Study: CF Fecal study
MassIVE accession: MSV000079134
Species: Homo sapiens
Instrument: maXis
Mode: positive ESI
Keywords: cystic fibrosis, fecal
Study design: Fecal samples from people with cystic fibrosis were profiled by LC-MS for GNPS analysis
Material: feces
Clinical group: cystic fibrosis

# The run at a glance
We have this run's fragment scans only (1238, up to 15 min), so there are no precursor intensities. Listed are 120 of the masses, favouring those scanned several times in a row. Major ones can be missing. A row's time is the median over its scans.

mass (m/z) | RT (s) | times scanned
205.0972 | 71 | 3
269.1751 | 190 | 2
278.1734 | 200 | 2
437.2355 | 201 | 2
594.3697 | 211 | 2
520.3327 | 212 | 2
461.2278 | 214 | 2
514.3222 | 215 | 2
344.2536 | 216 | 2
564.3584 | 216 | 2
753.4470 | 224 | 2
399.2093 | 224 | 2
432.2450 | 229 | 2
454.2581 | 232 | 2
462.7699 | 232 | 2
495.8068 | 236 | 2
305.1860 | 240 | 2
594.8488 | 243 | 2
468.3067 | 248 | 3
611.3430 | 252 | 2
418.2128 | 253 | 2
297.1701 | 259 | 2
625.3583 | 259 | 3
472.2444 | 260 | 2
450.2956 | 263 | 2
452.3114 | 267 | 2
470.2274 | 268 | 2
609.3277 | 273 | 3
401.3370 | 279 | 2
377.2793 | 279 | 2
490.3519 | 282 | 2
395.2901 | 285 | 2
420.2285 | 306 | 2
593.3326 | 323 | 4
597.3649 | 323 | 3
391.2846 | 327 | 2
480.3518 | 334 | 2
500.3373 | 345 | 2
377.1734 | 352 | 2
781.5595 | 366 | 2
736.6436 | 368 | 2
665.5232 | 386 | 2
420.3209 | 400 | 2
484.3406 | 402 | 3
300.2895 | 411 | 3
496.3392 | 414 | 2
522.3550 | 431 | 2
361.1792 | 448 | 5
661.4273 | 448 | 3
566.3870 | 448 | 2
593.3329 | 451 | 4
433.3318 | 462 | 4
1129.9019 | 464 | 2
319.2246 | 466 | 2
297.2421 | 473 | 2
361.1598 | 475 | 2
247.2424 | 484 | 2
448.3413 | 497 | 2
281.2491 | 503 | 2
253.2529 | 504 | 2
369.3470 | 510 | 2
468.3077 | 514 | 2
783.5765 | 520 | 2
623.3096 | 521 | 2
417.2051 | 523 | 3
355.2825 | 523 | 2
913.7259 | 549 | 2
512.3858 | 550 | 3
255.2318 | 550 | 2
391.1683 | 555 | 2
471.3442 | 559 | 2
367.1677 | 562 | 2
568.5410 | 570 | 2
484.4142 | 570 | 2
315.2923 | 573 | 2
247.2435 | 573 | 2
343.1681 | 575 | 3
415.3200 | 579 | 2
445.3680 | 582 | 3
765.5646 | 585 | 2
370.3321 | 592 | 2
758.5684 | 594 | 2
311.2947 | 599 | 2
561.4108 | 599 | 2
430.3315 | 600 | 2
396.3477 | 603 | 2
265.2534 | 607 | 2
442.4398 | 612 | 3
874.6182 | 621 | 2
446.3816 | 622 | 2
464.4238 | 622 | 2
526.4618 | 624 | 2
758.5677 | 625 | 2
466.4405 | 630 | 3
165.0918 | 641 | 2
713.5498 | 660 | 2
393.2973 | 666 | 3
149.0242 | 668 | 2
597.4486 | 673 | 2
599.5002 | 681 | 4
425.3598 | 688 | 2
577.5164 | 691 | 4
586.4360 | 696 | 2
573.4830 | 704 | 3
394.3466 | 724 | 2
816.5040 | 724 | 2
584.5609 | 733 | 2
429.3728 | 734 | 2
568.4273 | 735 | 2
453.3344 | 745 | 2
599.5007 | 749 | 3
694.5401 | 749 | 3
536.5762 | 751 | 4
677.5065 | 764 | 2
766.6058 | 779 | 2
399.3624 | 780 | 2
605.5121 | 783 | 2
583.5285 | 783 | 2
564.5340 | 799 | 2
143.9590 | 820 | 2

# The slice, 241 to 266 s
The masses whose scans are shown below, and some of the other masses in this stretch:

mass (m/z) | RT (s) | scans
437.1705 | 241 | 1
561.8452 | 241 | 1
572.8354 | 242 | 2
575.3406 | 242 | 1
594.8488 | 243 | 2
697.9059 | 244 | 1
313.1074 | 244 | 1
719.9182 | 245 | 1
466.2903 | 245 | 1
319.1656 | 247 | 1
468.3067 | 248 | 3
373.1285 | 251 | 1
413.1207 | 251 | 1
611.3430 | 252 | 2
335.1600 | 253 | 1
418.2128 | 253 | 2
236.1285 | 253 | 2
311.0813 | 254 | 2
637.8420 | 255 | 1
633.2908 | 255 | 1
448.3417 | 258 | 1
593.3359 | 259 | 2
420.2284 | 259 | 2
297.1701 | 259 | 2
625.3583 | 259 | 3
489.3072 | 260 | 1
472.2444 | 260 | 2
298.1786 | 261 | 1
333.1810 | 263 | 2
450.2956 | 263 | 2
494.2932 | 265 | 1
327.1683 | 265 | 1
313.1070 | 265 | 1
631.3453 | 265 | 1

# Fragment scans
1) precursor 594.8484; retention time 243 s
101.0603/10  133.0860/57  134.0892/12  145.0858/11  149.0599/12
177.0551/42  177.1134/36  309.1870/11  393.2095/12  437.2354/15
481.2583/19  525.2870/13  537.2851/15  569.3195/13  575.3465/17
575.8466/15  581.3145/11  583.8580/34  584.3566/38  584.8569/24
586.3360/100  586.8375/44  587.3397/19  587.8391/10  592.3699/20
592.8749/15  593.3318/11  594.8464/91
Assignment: Small ions: 133.0860 C6H13O3+, 101.0603 C5H9O2+. No confident formula. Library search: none.

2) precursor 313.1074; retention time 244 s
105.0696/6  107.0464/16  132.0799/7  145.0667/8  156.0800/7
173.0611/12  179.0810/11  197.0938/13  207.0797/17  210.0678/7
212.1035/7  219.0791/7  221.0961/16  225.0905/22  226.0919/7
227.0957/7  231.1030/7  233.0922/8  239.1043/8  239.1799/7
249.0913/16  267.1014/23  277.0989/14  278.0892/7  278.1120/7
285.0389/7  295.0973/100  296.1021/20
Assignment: Ion C18H17O5+, likely [M+H]+ of C18H16O5; structure open. (p = 0.77).
Annotated peaks: 105.0696: C8H9+; 207.0797: C15H11O+; 219.0791: C16H11O+ loss of C2H6O4; 221.0961: C16H13O+ loss of C2H4O4; 225.0905: C15H13O2+ loss of C3H4O3; 249.0913: C17H13O2+ loss of CH2O2 + H2O; 267.1014: C17H15O3+ loss of CH2O2; 295.0973: C18H15O4+ loss of H2O

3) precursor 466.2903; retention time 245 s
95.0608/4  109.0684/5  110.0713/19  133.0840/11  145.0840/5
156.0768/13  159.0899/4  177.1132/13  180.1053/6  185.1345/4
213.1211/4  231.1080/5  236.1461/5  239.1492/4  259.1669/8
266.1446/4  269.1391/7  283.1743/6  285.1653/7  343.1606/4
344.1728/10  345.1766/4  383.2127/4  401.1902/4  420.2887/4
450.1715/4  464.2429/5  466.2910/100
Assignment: Small ions: 95.0608 C5H7N2+. No confident formula. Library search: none.

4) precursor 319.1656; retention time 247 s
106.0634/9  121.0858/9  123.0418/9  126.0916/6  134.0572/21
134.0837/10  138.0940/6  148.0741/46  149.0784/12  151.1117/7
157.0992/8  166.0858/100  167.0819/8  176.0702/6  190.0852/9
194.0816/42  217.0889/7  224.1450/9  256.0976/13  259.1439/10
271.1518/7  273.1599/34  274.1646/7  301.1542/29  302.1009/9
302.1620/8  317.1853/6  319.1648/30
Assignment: Ion C17H23N2O4+, likely [M+H]+ of C17H22N2O4; structure open. (p = 0.91).
Annotated peaks: 121.0858: C5H13O3+; 126.0916: C7H12NO+; 151.1117: C10H15O+; 166.0858: C9H12NO2+; 167.0819: C8H11N2O2+; 176.0702: C10H10NO2+; 190.0852: C11H12NO2+; 194.0816: C10H12NO3+; 256.0976: C15H14NO3+; 259.1439: C15H19N2O2+ loss of C2H4O2; 273.1599: C16H21N2O2+ loss of CH2O2; 301.1542: C17H21N2O3+ loss of H2O; 319.1648: C17H23N2O4+ precursor

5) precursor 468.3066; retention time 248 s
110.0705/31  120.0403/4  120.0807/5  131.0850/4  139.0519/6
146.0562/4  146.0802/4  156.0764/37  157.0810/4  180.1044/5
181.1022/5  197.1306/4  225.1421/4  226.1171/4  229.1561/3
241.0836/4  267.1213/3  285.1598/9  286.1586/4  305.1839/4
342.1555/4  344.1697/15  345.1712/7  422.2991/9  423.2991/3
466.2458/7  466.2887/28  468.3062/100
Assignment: Best ion formula, uncertain: C24H42N3O6+. (p = 0.55).
Annotated peaks: 110.0705: C5H8N3+; 120.0807: C8H10N+; 131.0850: C10H11+; 146.0562: C4H8N3O3+; 146.0802: C6H12NO3+; 156.0764: C6H10N3O2+; 241.0836: C13H11N3O2+•; 422.2991: C23H40N3O4+ loss of CH2O2; 468.3062: C24H42N3O6+ precursor

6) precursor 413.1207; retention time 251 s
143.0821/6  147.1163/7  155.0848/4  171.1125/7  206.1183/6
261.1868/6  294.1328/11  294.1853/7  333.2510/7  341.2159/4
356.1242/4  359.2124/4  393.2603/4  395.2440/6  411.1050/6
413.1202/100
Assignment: The ion is C20H22NaO8+. Another ion of the same compound would help confirm this.

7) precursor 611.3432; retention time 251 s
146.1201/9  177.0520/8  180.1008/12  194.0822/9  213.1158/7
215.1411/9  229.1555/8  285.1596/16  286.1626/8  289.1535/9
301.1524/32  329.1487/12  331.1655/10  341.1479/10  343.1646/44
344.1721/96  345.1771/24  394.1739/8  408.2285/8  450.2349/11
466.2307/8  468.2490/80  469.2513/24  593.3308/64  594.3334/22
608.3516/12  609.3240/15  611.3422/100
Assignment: Ion C33H47N4O7+, likely [M+H]+ of C33H46N4O7; structure open. (p = 0.92).
Annotated peaks: 194.0822: C10H12NO3+; 229.1555: C11H21N2O3+; 285.1596: C17H21N2O2+; 289.1535: C16H21N2O3+; 301.1524: C14H23NO6+•; 329.1487: C18H21N2O4+; 331.1655: C18H23N2O4+; 341.1479: C19H21N2O4+; 343.1646: C19H23N2O4+; 408.2285: C24H30N3O3+; 450.2349: C23H34N2O7+•; 466.2307: C26H32N3O5+; 468.2490: C26H34N3O5+; 593.3308: C33H45N4O6+ loss of H2O; 611.3422: C33H47N4O7+ precursor

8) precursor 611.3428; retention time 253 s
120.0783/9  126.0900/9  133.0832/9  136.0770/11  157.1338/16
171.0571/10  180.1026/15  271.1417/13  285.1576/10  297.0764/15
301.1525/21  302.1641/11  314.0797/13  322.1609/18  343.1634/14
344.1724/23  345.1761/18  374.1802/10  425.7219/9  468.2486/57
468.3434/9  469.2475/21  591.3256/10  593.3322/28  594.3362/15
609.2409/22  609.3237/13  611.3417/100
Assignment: Ion C33H47N4O7+, likely [M+H]+ of C33H46N4O7; structure open. A better scan would help confirm this. (p = 0.90).
Annotated peaks: 157.1338: C8H17N2O+; 180.1026: C10H14NO2+; 271.1417: C13H21NO5+•; 285.1576: C14H23NO5+•; 301.1525: C14H23NO6+•; 302.1641: C20H20N3+; 322.1609: C12H24N3O7+; 343.1634: C19H23N2O4+; 344.1724: C19H24N2O4+•; 345.1761: C14H25N4O6+; 374.1802: C15H26N4O7+•; 468.2486: C26H34N3O5+; 468.3434: C28H44N4O2+•; 469.2475: C30H33N2O3+; 593.3322: C33H45N4O6+ loss of H2O; 611.3417: C33H47N4O7+ precursor

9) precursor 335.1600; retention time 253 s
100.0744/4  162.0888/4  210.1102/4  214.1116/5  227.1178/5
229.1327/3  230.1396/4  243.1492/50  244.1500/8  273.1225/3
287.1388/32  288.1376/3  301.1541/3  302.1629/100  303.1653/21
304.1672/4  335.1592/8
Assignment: Formula candidates: C17H23N2O5+, score 0.34. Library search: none.

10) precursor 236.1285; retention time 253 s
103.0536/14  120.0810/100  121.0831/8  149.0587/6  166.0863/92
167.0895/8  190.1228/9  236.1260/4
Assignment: Neutral formula C13H17NO3 ([M+H]+); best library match Phe-C4:0, SMILES CCCC(=O)NC(Cc1ccccc1)C(=O)O.
Annotated peaks: 103.0536: C8H7+; 120.0810: C8H10N+ phenylalanine immonium; 149.0587: C9H9O2+ (*C(Cc1ccccc1)C(=O)O); 166.0863: C9H12NO2+ (*NC(Cc1ccccc1)C(=O)O); 190.1228: C12H16NO+ loss of CH2O2; 236.1260: C13H18NO3+ precursor

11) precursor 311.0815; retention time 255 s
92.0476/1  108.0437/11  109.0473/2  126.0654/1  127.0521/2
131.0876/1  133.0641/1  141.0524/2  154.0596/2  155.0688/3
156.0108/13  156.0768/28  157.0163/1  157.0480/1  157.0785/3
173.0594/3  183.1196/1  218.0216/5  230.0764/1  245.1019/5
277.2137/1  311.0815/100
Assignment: Likely Sulfadimethoxine, COc1cc(NS(=O)(=O)c2ccc(N)cc2)nc(OC)n1 (C12H14N4O4S, [M+H]+). (p = 0.77).
Annotated peaks: 108.0437: C6H6NO+; 156.0108: C6H6NO2S+ (*S(=O)(=O)c1ccc(N)cc1); 156.0768: C6H10N3O2+ (*Nc1cc(OC)nc(OC)n1); 218.0216: C6H8N3O4S+ (*S(=O)(=O)Nc1cc(OC)nc(OC)n1); 245.1019: C12H13N4O2+ loss of H2O2S; 311.0815: C12H15N4O4S+ precursor
Structure candidates for C12H14N4O4S [M+H]+, most likely first: Sulfadimethoxine, COc1cc(NS(=O)(=O)c2ccc(N)cc2)nc(OC)n1 (0.77); sulphamoprine, COc1cc(OC)nc(NS(=O)(=O)c2ccc(N)cc2)n1 (0.09); Sulfadoxine, COc1ncnc(NS(=O)(=O)c2ccc(N)cc2)c1OC (0.05); other (0.09)

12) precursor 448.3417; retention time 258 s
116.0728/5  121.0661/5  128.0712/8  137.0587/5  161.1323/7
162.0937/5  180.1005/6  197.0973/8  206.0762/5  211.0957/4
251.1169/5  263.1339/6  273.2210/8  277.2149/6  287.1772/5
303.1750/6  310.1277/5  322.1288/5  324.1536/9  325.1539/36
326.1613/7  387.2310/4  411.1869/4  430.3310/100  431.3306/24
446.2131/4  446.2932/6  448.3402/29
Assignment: The ion is C27H46NO4+. (p = 0.97).
Annotated peaks: 128.0712: C6H10NO2+; 137.0587: C8H9O2+; 161.1323: C12H17+; 211.0957: C11H15O4+; 273.2210: C19H29O+; 277.2149: C18H29O2+; 430.3310: C27H44NO3+ loss of H2O; 448.3402: C27H46NO4+ precursor

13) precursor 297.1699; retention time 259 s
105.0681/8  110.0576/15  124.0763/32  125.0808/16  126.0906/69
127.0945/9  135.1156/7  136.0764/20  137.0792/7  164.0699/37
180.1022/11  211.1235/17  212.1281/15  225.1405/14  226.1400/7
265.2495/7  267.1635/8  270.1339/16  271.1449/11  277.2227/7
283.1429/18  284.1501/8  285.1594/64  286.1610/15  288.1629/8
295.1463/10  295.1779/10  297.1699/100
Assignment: Small ions: 136.0764 C8H10NO+, 124.0763 C7H10NO+. No confident formula. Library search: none.

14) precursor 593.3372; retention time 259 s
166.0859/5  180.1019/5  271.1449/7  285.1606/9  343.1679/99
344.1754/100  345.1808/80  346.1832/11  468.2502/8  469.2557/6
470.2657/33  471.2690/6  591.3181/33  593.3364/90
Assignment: Ion C33H45N4O6+, likely [M+H]+ of C33H44N4O6; structure open. (p = 0.87). Likely class: Tetrapyrroles and derivatives.
Annotated peaks: 166.0859: C9H12NO2+; 180.1019: C10H14NO2+; 271.1449: C16H19N2O2+; 285.1606: C17H21N2O2+; 343.1679: C24H23O2+; 344.1754: C22H22N3O+; 345.1808: C19H25N2O4+; 468.2502: C26H34N3O5+; 469.2557: C28H37O6+; 470.2657: C26H36N3O5+; 593.3364: C33H45N4O6+ precursor
Structure candidates for C33H44N4O6 [M+H]+, most likely first: CCC1=C(C)C(=O)NC1CC1=NC(=Cc2[nH]c(CC3NC(=O)C(CC)C3C)c(C)c2CCC(=O)O)C(CCC(=O)O)=C1C (in silico) (0.12); CCC=C(C)C(Cc1[nH]c(C=C2N=C(CC3NC(=O)C(C)=C3CC)C(C)=C2CCC(=O)O)c(CCC(=O)O)c1C)NC=O (0.04); other (0.84)

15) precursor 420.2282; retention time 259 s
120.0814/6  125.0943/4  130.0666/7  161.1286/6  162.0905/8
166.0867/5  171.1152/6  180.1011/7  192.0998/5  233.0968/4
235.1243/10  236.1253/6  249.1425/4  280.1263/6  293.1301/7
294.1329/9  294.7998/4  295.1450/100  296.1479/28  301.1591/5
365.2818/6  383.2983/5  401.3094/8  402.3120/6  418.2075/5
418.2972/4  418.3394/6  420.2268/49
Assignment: Ion C25H30N3O3+, likely [M+H]+ of C25H29N3O3; structure open. (p = 0.81).
Annotated peaks: 120.0814: C8H10N+; 161.1286: C7H17N2O2+; 162.0905: C10H12NO+; 166.0867: C9H12NO2+; 180.1011: C10H14NO2+; 233.0968: C17H13O+; 295.1450: C18H19N2O2+; 301.1591: C22H21O+; 420.2268: C25H30N3O3+ precursor

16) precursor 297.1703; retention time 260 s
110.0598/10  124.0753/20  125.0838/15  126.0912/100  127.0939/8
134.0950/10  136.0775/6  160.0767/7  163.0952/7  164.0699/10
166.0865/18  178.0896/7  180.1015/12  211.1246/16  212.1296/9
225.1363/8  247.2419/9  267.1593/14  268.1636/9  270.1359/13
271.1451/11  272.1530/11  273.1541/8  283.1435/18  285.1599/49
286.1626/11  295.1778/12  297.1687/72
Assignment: Best ion formula, uncertain: C16H25O5+. This spectrum alone may not be enough to confirm it. Much of the strong signal is not assigned to this ion.

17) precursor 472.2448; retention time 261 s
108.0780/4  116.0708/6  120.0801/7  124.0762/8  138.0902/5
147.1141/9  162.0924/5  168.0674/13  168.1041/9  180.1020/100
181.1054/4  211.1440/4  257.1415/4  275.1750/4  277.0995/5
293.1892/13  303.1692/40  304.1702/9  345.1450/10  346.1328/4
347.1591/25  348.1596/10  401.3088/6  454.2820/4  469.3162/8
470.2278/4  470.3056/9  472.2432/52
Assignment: Small ions: 124.0762 C7H10NO+, 120.0801 C8H10N+, 116.0708 C5H10NO2+. No confident formula. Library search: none.

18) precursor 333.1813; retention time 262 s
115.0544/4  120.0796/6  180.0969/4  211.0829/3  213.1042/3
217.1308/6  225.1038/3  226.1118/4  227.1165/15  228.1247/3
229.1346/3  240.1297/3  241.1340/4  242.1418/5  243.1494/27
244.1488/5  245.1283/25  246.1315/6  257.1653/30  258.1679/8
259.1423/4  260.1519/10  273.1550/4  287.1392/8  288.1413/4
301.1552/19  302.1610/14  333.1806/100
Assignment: Ion C18H25N2O4+, likely [M+H]+ of C18H24N2O4; structure open. (p = 0.89).
Annotated peaks: 115.0544: C9H7+; 211.0829: C10H13NO4+•; 227.1165: C14H15N2O+; 228.1247: C14H16N2O+•; 229.1346: C14H17N2O+; 241.1340: C15H17N2O+ loss of C3H8O3; 242.1418: C15H18N2O+•; 243.1494: C15H19N2O+ loss of C3H6O3; 245.1283: C14H17N2O2+ loss of C4H8O2; 257.1653: C16H21N2O+ loss of C2H4O3; 260.1519: C15H20N2O2+•; 287.1392: C16H19N2O3+ loss of C2H6O; 301.1552: C17H21N2O3+ loss of CH4O; 302.1610: C17H22N2O3+•; 333.1806: C18H25N2O4+ precursor

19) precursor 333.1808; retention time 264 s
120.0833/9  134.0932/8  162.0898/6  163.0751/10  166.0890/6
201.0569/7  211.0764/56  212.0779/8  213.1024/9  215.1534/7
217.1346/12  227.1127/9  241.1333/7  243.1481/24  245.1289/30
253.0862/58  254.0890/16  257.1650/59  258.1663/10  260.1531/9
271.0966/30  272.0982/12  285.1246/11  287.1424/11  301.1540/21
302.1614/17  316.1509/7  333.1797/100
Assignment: Ion C18H25N2O4+, likely [M+H]+ of C18H24N2O4; structure open.

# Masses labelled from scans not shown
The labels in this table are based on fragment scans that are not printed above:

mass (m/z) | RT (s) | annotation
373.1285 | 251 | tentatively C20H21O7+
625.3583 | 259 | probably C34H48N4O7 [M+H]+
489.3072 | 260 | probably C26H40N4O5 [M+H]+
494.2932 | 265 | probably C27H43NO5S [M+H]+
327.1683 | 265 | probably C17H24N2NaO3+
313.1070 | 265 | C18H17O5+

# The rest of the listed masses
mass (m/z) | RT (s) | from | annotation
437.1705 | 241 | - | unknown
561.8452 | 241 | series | likely a PEG-type polymer or detergent, in a series 44.026 Da apart in neutral mass
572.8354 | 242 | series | likely a PEG-type polymer or detergent, in a series 44.026 Da apart in neutral mass
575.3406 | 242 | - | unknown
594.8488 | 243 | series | likely a PEG-type polymer or detergent, in a series 44.026 Da apart in neutral mass
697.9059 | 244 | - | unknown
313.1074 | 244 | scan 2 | probably C18H16O5 [M+H]+
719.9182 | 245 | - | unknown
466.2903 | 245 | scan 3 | unknown
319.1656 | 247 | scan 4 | probably C17H22N2O4 [M+H]+
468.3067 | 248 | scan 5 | tentatively C24H42N3O6+
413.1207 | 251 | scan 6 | probably C20H22NaO8+
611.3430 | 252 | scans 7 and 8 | probably C33H46N4O7 [M+H]+
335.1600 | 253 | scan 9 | unknown
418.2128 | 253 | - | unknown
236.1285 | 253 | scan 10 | putatively Phe-C4:0, C13H17NO3 [M+H]+
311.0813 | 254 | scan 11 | likely Sulfadimethoxine, C12H14N4O4S [M+H]+, often an added standard
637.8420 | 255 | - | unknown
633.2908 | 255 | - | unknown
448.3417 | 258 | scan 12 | C27H46NO4+
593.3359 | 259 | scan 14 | probably C33H44N4O6 [M+H]+
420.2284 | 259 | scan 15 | probably C25H29N3O3 [M+H]+
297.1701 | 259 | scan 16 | tentatively C16H25O5+ (the spectrum may be mixed)
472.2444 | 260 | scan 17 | unknown
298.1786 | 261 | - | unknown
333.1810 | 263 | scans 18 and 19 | probably C18H24N2O4 [M+H]+
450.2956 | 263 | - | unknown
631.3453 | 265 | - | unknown